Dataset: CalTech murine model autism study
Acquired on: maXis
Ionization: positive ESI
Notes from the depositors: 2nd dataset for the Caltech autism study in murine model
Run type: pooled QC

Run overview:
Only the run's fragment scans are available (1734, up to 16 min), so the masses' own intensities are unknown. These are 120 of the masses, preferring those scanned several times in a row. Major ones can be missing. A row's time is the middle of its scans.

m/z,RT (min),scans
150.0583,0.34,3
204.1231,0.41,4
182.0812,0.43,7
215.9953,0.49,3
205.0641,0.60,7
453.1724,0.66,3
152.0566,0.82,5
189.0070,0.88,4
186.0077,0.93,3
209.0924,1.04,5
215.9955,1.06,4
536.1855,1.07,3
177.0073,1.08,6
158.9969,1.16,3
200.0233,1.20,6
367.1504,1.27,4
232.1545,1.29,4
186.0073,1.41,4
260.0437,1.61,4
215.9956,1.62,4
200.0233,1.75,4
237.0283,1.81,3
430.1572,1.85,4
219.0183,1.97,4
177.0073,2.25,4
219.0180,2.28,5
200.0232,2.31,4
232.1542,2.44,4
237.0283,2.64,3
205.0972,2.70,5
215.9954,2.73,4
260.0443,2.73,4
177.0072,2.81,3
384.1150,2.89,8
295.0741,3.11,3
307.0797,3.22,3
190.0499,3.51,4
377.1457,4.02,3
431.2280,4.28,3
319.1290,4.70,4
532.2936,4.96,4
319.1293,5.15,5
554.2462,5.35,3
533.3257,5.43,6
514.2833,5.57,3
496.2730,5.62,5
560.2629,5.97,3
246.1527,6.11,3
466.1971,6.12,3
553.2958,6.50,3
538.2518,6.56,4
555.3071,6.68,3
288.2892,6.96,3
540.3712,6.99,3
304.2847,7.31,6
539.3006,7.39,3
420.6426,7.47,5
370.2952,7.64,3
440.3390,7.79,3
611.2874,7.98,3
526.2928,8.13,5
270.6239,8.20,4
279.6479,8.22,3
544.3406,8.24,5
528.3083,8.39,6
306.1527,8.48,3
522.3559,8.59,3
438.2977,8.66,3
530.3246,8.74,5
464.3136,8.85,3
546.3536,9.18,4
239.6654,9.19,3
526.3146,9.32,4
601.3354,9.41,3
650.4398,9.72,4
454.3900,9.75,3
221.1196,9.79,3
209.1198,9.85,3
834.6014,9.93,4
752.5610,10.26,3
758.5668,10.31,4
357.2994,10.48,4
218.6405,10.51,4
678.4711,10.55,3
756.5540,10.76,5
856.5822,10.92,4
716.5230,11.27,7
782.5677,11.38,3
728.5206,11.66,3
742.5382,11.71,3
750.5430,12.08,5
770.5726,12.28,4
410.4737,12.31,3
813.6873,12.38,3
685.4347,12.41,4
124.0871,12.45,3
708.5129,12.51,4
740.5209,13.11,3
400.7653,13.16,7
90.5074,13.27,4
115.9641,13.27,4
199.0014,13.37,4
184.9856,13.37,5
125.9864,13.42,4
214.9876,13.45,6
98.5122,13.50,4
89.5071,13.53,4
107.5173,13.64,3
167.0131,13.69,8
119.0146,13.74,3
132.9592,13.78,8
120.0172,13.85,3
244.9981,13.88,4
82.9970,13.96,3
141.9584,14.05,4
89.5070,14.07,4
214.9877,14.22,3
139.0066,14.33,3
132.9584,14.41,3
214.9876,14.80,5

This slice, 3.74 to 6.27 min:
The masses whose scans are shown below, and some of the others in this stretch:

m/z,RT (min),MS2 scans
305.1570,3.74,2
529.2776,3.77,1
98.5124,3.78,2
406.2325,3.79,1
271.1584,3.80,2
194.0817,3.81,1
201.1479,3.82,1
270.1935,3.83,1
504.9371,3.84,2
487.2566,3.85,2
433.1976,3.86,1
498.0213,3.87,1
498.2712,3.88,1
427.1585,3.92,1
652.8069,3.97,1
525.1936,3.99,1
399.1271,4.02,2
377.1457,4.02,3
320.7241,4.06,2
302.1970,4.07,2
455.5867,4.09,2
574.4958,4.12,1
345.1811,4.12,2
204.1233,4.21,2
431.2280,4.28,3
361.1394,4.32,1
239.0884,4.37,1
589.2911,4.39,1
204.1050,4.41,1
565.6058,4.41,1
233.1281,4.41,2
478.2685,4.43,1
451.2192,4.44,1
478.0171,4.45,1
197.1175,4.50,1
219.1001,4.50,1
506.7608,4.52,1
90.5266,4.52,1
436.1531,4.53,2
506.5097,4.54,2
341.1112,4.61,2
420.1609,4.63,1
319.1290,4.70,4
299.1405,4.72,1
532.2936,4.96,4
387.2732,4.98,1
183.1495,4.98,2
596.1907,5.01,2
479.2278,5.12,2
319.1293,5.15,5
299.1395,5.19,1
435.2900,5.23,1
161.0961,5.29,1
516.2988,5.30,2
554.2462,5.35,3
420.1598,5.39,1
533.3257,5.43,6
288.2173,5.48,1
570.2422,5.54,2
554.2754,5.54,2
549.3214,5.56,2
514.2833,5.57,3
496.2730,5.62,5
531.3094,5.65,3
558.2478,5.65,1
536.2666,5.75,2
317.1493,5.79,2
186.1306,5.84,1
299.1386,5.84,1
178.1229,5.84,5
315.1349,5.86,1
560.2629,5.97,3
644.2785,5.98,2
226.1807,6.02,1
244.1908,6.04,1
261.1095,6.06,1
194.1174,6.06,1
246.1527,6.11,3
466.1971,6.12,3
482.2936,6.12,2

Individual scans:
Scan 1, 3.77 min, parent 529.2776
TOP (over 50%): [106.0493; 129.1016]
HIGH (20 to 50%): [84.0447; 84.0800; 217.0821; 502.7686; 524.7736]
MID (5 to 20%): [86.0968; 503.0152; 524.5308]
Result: Not annotated.

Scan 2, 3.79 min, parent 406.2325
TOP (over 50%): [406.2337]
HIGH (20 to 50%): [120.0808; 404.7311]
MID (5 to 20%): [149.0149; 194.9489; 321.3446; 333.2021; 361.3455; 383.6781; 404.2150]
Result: Not annotated.

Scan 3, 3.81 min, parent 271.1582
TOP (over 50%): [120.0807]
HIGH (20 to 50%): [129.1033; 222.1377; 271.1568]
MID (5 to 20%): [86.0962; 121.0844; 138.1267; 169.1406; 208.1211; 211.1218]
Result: No confident match or formula.

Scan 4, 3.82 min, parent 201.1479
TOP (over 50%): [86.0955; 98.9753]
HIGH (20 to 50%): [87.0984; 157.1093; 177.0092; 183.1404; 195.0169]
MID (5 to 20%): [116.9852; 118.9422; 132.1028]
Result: Not annotated.

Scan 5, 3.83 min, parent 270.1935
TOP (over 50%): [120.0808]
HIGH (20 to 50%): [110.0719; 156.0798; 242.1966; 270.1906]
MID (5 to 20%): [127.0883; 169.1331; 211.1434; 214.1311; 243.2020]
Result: Neutral losses: C4H8 to 214.1311.

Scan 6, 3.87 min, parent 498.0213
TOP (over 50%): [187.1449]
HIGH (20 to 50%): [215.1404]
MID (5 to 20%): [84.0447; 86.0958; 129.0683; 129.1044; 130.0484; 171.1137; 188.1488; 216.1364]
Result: Not annotated.

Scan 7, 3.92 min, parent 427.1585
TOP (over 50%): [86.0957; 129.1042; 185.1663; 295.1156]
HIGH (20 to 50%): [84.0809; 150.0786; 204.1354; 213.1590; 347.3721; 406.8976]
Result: Neutral losses: C5H8O4 to 295.1156.

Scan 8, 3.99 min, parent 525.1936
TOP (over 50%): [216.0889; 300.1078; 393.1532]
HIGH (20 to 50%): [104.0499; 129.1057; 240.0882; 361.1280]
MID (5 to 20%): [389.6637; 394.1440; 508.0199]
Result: Likely formula C21H28N6O10 ([M+H]+, ion C21H29N6O10+). Confidence 0.74.
Chance of each structure for C21H28N6O10 [M+H]+:
0.39 COC(=O)NC(C(=O)OC)C(O)Cc1c(C)nc2n(C)c3c(ncn3C3OC(CO)C(O)C3O)c(=O)n12
0.07 COC(=O)NC(CCc1c(CO)nc2n(C)c3c(ncn3C3OC(CO)C(O)C3O)c(=O)n12)C(=O)OC (in silico)
0.54 none of these
Annotated peaks:
104.0499 = C7H6N+
216.0889 = C10H10N5O+
240.0882 = C12H10N5O+

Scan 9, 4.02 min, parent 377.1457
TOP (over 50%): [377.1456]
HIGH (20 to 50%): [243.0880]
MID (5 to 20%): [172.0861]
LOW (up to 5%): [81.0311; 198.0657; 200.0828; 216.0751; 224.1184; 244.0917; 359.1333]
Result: Tentative: Riboflavin (C17H20N4O6, [M+H]+), Cc1cc2nc3c(=O)[nH]c(=O)nc-3n(CC(O)C(O)C(O)CO)c2cc1C, or a close isomer.
Annotated peaks:
172.0861 = C10H10N3+
198.0657 = C11H8N3O+
200.0828 = C11H10N3O+
243.0880 = C12H11N4O2+
377.1456 = C17H21N4O6+ (precursor)

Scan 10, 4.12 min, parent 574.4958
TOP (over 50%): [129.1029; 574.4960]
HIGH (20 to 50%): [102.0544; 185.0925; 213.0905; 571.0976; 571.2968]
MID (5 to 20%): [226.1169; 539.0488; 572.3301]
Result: No confident match or formula.

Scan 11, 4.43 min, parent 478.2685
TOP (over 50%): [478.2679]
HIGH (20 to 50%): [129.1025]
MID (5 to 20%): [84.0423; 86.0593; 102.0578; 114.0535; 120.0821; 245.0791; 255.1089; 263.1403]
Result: Not annotated.

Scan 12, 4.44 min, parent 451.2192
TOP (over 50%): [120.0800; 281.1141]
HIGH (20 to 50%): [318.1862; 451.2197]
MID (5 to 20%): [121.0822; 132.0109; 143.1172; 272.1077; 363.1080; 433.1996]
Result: Likely formula C21H30N4O7 ([M+H]+, ion C21H31N4O7+). This scan alone may not settle the call. Confidence 0.86.
Annotated peaks:
120.0800 = C8H10N+
143.1172 = C7H15N2O+
272.1077 = C19H14NO+
281.1141 = C13H17N2O5+
363.1080 = C16H17N3O7+•
451.2197 = C21H31N4O7+ (precursor)

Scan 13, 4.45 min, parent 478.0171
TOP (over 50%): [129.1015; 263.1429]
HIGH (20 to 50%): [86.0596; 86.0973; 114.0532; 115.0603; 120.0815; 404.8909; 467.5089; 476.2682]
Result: Unassigned.

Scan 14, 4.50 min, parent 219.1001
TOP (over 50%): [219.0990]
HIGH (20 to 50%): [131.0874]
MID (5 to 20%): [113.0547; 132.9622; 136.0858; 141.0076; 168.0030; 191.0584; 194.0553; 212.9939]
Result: The ion is C11H16NaO3+. Another ion of the same compound would help confirm this. Some main peaks are unassigned, so the spectrum may be mixed.

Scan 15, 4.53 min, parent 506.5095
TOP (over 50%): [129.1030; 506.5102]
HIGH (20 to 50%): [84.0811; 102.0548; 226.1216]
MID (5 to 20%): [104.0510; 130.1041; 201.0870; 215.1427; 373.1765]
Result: No annotation.

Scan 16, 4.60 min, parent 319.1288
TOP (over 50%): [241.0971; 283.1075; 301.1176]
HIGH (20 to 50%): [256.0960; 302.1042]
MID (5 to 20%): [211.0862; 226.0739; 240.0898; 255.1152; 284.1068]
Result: Likely formula C16H18N2O5 ([M+H]+, ion C16H19N2O5+). Confidence 0.94.
Chance of each structure for C16H18N2O5 [M+H]+:
0.19 C=CC1=C(C)C(=O)NC1(O)C=C1NC(=O)C(CCC(=O)O)=C1C
0.08 C=CC1=C(C)C(=O)NC1=CC1(O)NC(=O)C(CCC(=O)O)=C1C
0.06 C=CC1=C(C)C(O)(C=C2NC(=O)C(CCC(=O)O)=C2C)NC1=O
0.67 none of these
Annotated peaks:
211.0862 = C13H11N2O+
226.0739 = C13H10N2O2+•
240.0898 = C14H12N2O2+•
241.0971 = C14H13N2O2+ loss of C2H6O3
256.0960 = C15H14NO3+ loss of CH5NO2
283.1075 = C16H15N2O3+ loss of 2 H2O
301.1176 = C16H17N2O4+ loss of H2O

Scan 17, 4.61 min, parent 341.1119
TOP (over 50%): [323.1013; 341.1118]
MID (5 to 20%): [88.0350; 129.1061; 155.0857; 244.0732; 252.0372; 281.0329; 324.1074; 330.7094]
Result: Likely formula C16H18N2O5 ([M+Na]+, ion C16H18N2NaO5+). Another ion of the same compound would help confirm this. Confidence 0.91.
Annotated peaks:
155.0857 = C12H11+
323.1013 = C16H16N2NaO4+ loss of H2O
341.1118 = C16H18N2NaO5+ (precursor)

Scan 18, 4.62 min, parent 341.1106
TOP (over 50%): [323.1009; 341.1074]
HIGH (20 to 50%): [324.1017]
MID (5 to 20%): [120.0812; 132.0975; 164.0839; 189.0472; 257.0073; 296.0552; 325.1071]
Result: Neutral losses: H2O to 323.1009.

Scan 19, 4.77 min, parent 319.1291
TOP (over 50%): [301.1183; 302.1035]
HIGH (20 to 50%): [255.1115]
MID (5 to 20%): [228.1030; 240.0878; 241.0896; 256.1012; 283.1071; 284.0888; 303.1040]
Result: The ion is C16H19N2O5+. Confidence 0.99.
Chance of each structure for C16H18N2O5 [M+H]+:
0.18 C=CC1=C(C)C(=O)NC1(O)C=C1NC(=O)C(CCC(=O)O)=C1C
0.07 C=CC1=C(C)C(O)(C=C2NC(=O)C(CCC(=O)O)=C2C)NC1=O
0.06 C=CC1=C(C)C(=O)NC1=CC1(O)NC(=O)C(CCC(=O)O)=C1C
0.04 C=CC1=C(C)C(=CC2(O)NC(=O)C(CCC(=O)O)=C2C)NC1=O
0.65 none of these
Annotated peaks:
228.1030 = C14H14NO2+ loss of C2H5NO3
240.0878 = C11H14NO5+ loss of C5H5N
283.1071 = C16H15N2O3+ loss of 2 H2O
301.1183 = C16H17N2O4+ loss of H2O
302.1035 = C16H16NO5+ loss of NH3

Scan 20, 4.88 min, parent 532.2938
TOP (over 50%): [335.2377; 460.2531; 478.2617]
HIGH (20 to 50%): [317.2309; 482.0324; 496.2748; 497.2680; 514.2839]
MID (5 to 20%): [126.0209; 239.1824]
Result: Likely formula C26H45NO8S ([M+H]+, ion C26H46NO8S+). Confidence 0.97.
Chance of each structure for C26H45NO8S [M+H]+:
0.09 CC(CCC(=O)NCCS(=O)(=O)O)C1CCC2C3C(O)CC4C(O)C(O)CCC4(C)C3CC(O)C12C
0.04 CC(CCC(=O)NCCS(=O)(=O)O)C1CCC2(O)C3C(O)CC4CC(O)CC(O)C4(C)C3CCC12C
0.87 none of these
Annotated peaks:
239.1824 = C15H27S+
335.2377 = C24H31O+
460.2531 = C26H38NO4S+
478.2617 = C26H40NO5S+ loss of 3 H2O
496.2748 = C26H42NO6S+ loss of 2 H2O
514.2839 = C26H44NO7S+ loss of H2O

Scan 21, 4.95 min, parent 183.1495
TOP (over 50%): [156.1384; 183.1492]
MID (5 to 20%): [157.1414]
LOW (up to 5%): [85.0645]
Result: Likely formula C10H18N2O ([M+H]+, ion C10H19N2O+). Confidence 0.99.
Annotated peaks:
156.1384 = C9H18NO+ loss of HCN
183.1492 = C10H19N2O+ (precursor)

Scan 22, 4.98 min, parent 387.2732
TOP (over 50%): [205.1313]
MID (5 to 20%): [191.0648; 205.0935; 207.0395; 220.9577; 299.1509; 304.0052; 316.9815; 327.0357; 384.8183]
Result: Appears at about the same time as scan 21, and the two masses fit one molecule, C10H18N2O, as [M+H]+ there and [2M+Na]+ here. The ion is then C20H36N4NaO2+.
Annotated peaks:
205.1313 = C10H18N2NaO+

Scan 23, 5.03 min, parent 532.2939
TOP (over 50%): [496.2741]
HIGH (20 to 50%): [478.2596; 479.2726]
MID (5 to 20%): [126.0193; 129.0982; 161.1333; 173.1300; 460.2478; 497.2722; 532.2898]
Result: The ion is C26H46NO8S+. Confidence 0.93.
Chance of each structure for C26H45NO8S [M+H]+:
0.21 CCC12CCC(O)CC1C(O)C(O)C1C3CCC(C(C)CCC(=O)NCCS(=O)(=O)O)C3C(O)CC12
0.15 CC(CC(O)C(=O)NCCS(=O)(=O)O)C1CC(O)C2C3C(O)CC4CC(O)CCC4(C)C3CCC12C
0.13 CC(CCC(=O)NCCS(=O)(=O)O)C1CCC2C3C(O)CC4C(O)C(O)CCC4(C)C3CC(O)C12C
0.03 CC(CC(O)C(=O)NCCS(=O)(=O)O)C1CCC2C3C(O)CC4CC(O)CCC4(C)C3CC(O)C12C
0.48 none of these
Annotated peaks:
126.0193 = C5H4NO3+
161.1333 = C12H17+
460.2478 = C23H40O7S+•
479.2726 = C26H41NO5S+•
496.2741 = C26H42NO6S+ loss of 2 H2O
532.2898 = C26H46NO8S+ (precursor)

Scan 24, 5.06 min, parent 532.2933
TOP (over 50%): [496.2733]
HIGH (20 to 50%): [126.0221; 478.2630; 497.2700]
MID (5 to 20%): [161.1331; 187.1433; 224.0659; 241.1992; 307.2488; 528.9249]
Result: The ion is C26H46NO8S+. Confidence 0.95. Likely class: Steroids and steroid derivatives.
Chance of each structure for C26H45NO8S [M+H]+:
0.15 CC(CCC(=O)NCCS(=O)(=O)O)C1CCC2(O)C3C(O)CC4CC(O)CC(O)C4(C)C3CCC12C
0.10 CCC12CCC(O)CC1C(O)C(O)C1C3CCC(C(C)CCC(=O)NCCS(=O)(=O)O)C3C(O)CC12
0.09 CC(CC(O)C(=O)NCCS(=O)(=O)O)C1CC(O)C2C3C(O)CC4CC(O)CCC4(C)C3CCC12C
0.03 CC(CC(O)C(=O)NCCS(=O)(=O)O)C1CCC2C3C(O)CC4CC(O)CCC4(C)C3CC(O)C12C
0.63 none of these
Annotated peaks:
126.0221 = C2H8NO3S+
161.1331 = C12H17+
224.0659 = C15H12S+•
241.1992 = C15H29S+
307.2488 = C16H35O5+
478.2630 = C26H40NO5S+ loss of 3 H2O
496.2733 = C26H42NO6S+ loss of 2 H2O

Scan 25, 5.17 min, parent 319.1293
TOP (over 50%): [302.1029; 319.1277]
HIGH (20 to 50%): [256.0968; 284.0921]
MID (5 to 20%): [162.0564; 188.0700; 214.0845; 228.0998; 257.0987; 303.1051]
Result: The ion is C16H19N2O5+. Confidence 0.98.
Annotated peaks:
188.0700 = C11H10NO2+
214.0845 = C10H14O5+•
256.0968 = C15H14NO3+ loss of CH5NO2
284.0921 = C16H14NO4+ loss of H2O + NH3
302.1029 = C16H16NO5+ loss of NH3
319.1277 = C16H19N2O5+ (precursor)

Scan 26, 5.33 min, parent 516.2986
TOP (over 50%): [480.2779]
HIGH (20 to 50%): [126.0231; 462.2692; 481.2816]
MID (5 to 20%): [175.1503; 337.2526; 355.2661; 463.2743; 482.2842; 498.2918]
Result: The ion is C26H46NO7S+. Confidence 1.00.
Annotated peaks:
337.2526 = C24H33O+
355.2661 = C21H39O2S+
462.2692 = C26H40NO4S+ loss of 3 H2O
480.2779 = C26H42NO5S+ loss of 2 H2O

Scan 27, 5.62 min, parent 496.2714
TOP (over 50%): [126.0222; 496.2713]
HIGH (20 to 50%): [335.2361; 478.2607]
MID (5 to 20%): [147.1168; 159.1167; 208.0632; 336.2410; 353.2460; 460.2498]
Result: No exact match. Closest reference: taurohyocholic acid, CC(CCC(=O)NCCS(=O)(=O)O)C1CCC2C3C(O)C(O)C4CC(O)CCC4(C)C3CCC12C ([M+H-H2O]+ 498.2884), shifted by -2.0157 (-H2). Ion formula C26H42NO6S+. The scaffold is a hypothesis.
Annotated peaks:
126.0222 = C2H8NO3S+
147.1168 = C11H15+
159.1167 = C12H15+
208.0632 = C7H14NO4S+
335.2361 = C24H31O+
353.2460 = C24H33O2+
460.2498 = C26H38NO4S+ loss of 2 H2O
478.2607 = C26H40NO5S+ loss of H2O
496.2713 = C26H42NO6S+ (precursor)

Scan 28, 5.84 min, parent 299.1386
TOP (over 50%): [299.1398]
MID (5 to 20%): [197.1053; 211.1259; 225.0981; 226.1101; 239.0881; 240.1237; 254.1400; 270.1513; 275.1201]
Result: Ion formula probably C17H19N2O3+.

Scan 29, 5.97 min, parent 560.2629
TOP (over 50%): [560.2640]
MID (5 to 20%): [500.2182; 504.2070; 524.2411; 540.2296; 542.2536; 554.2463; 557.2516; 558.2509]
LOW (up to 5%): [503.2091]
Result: Neutral losses: H2O to 542.2536, 2 H2O to 524.2411.

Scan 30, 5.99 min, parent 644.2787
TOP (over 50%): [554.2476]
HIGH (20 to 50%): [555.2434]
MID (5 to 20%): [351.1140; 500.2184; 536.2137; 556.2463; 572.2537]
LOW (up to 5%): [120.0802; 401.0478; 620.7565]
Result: Formula candidates: C36H42N3O6S+ 0.08.

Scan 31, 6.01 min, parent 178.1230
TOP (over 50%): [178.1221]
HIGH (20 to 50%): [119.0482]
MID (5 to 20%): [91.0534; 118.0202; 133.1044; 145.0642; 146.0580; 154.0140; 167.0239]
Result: Ion formula probably C11H16NO+.

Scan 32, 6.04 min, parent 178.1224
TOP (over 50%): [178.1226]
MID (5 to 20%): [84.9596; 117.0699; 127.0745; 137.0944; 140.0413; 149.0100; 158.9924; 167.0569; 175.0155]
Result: Ion formula probably C11H16NO+.

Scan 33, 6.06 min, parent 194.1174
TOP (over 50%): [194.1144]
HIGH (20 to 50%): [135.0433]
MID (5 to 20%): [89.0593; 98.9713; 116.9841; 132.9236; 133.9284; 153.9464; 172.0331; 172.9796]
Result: Neutral losses: C3H9N to 135.0433.

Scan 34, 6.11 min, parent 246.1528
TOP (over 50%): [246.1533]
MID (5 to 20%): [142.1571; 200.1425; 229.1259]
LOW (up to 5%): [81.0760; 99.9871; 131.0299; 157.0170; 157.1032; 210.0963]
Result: The ion is C12H24NO2S+. This scan alone may not settle the call.

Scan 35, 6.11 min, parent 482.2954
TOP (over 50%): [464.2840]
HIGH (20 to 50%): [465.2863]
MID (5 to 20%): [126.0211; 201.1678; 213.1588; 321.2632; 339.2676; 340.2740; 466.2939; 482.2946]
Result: Neutral losses: H2O to 464.2840. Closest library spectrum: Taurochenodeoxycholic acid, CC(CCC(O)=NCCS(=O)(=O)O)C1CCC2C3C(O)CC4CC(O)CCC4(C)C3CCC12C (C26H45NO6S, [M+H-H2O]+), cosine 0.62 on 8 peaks; too weak to name it.

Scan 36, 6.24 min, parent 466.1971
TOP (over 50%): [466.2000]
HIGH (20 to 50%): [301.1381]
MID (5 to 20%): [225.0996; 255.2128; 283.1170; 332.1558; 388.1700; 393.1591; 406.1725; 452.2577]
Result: Ion formula probably C25H28N3O6+.

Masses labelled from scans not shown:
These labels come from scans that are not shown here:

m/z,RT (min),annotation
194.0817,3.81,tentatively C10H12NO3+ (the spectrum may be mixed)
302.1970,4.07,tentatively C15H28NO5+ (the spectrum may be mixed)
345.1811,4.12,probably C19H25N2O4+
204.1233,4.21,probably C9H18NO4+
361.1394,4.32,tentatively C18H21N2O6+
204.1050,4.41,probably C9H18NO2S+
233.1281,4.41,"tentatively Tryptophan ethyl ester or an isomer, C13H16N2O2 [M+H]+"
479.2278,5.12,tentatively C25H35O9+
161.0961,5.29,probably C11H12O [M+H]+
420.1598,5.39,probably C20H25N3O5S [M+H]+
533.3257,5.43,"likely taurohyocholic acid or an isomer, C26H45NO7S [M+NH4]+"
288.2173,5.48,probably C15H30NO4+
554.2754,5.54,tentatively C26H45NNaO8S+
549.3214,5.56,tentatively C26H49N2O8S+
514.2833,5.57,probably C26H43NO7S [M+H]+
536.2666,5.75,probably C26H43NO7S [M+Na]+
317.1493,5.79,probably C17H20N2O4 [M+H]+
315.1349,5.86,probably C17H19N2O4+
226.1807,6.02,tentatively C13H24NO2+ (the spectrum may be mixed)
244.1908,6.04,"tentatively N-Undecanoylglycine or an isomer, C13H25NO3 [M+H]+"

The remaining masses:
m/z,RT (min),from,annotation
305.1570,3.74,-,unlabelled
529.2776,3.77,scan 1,unlabelled
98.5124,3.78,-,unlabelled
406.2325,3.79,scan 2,unlabelled
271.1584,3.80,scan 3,unlabelled
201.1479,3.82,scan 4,unlabelled
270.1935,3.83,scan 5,unlabelled
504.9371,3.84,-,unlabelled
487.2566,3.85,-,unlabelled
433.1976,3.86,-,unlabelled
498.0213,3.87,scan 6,unlabelled
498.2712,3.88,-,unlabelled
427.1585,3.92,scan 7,unlabelled
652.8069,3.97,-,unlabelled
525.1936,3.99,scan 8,probably C21H28N6O10 [M+H]+
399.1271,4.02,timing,probably [M+Na]+ of the molecule that gives 377.1457 (tentatively Riboflavin or an isomer)
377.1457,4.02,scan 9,"tentatively Riboflavin or an isomer, C17H20N4O6 [M+H]+"
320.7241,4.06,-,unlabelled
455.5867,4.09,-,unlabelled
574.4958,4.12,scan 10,unlabelled
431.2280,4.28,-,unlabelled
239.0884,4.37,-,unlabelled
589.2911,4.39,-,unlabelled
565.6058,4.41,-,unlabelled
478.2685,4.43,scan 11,unlabelled
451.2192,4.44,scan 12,probably C21H30N4O7 [M+H]+
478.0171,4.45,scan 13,unlabelled
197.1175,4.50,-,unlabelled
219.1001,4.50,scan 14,probably C11H16NaO3+ (the spectrum may be mixed)
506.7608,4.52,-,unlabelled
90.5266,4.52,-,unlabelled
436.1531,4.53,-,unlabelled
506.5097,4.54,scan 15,unlabelled
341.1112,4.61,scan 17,probably C16H18N2O5 [M+Na]+
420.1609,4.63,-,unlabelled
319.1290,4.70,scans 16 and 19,probably C16H18N2O5 [M+H]+
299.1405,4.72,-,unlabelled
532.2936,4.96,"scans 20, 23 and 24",probably C26H45NO8S [M+H]+
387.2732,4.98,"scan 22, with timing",probably [2M+Na]+ of the molecule that gives 183.1495 (C10H18N2O)
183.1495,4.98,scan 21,probably C10H18N2O [M+H]+
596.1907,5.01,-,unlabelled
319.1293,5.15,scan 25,C16H19N2O5+
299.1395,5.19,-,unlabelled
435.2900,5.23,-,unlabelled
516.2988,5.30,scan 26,C26H46NO7S+
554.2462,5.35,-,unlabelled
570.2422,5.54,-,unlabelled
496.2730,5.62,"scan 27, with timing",probably [M+H-H2O]+ of the molecule that gives 514.2833 (C26H43NO7S)
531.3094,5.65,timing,probably [M+NH4]+ of the molecule that gives 514.2833 (C26H43NO7S)
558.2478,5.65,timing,probably [M+2Na-H]+ of the molecule that gives 514.2833 (C26H43NO7S)
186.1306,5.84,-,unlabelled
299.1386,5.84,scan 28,tentatively C17H19N2O3+
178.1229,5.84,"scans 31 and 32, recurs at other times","tentatively C11H16NO+ (perhaps background, or a peak's tail)"
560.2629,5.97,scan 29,unlabelled
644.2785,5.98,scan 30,unlabelled
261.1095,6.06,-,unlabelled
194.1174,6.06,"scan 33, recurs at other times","unlabelled (perhaps background, or a peak's tail)"
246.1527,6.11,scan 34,probably C12H24NO2S+
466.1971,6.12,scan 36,tentatively C25H28N3O6+
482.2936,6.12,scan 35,unlabelled

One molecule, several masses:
- At 4.02 min, 2 masses probably come from one molecule, tentatively Riboflavin or an isomer (C17H20N4O6): 377.1457 [M+H]+ and 399.1271 [M+Na]+.
- At 4.98 min, 2 masses probably come from one molecule, C10H18N2O: 183.1495 [M+H]+ and 387.2732 [2M+Na]+.
- At 5.57 min, 4 masses probably come from one molecule, C26H43NO7S: 514.2833 [M+H]+, 531.3094 [M+NH4]+, 496.2730 [M+H-H2O]+ and 558.2478 [M+2Na-H]+.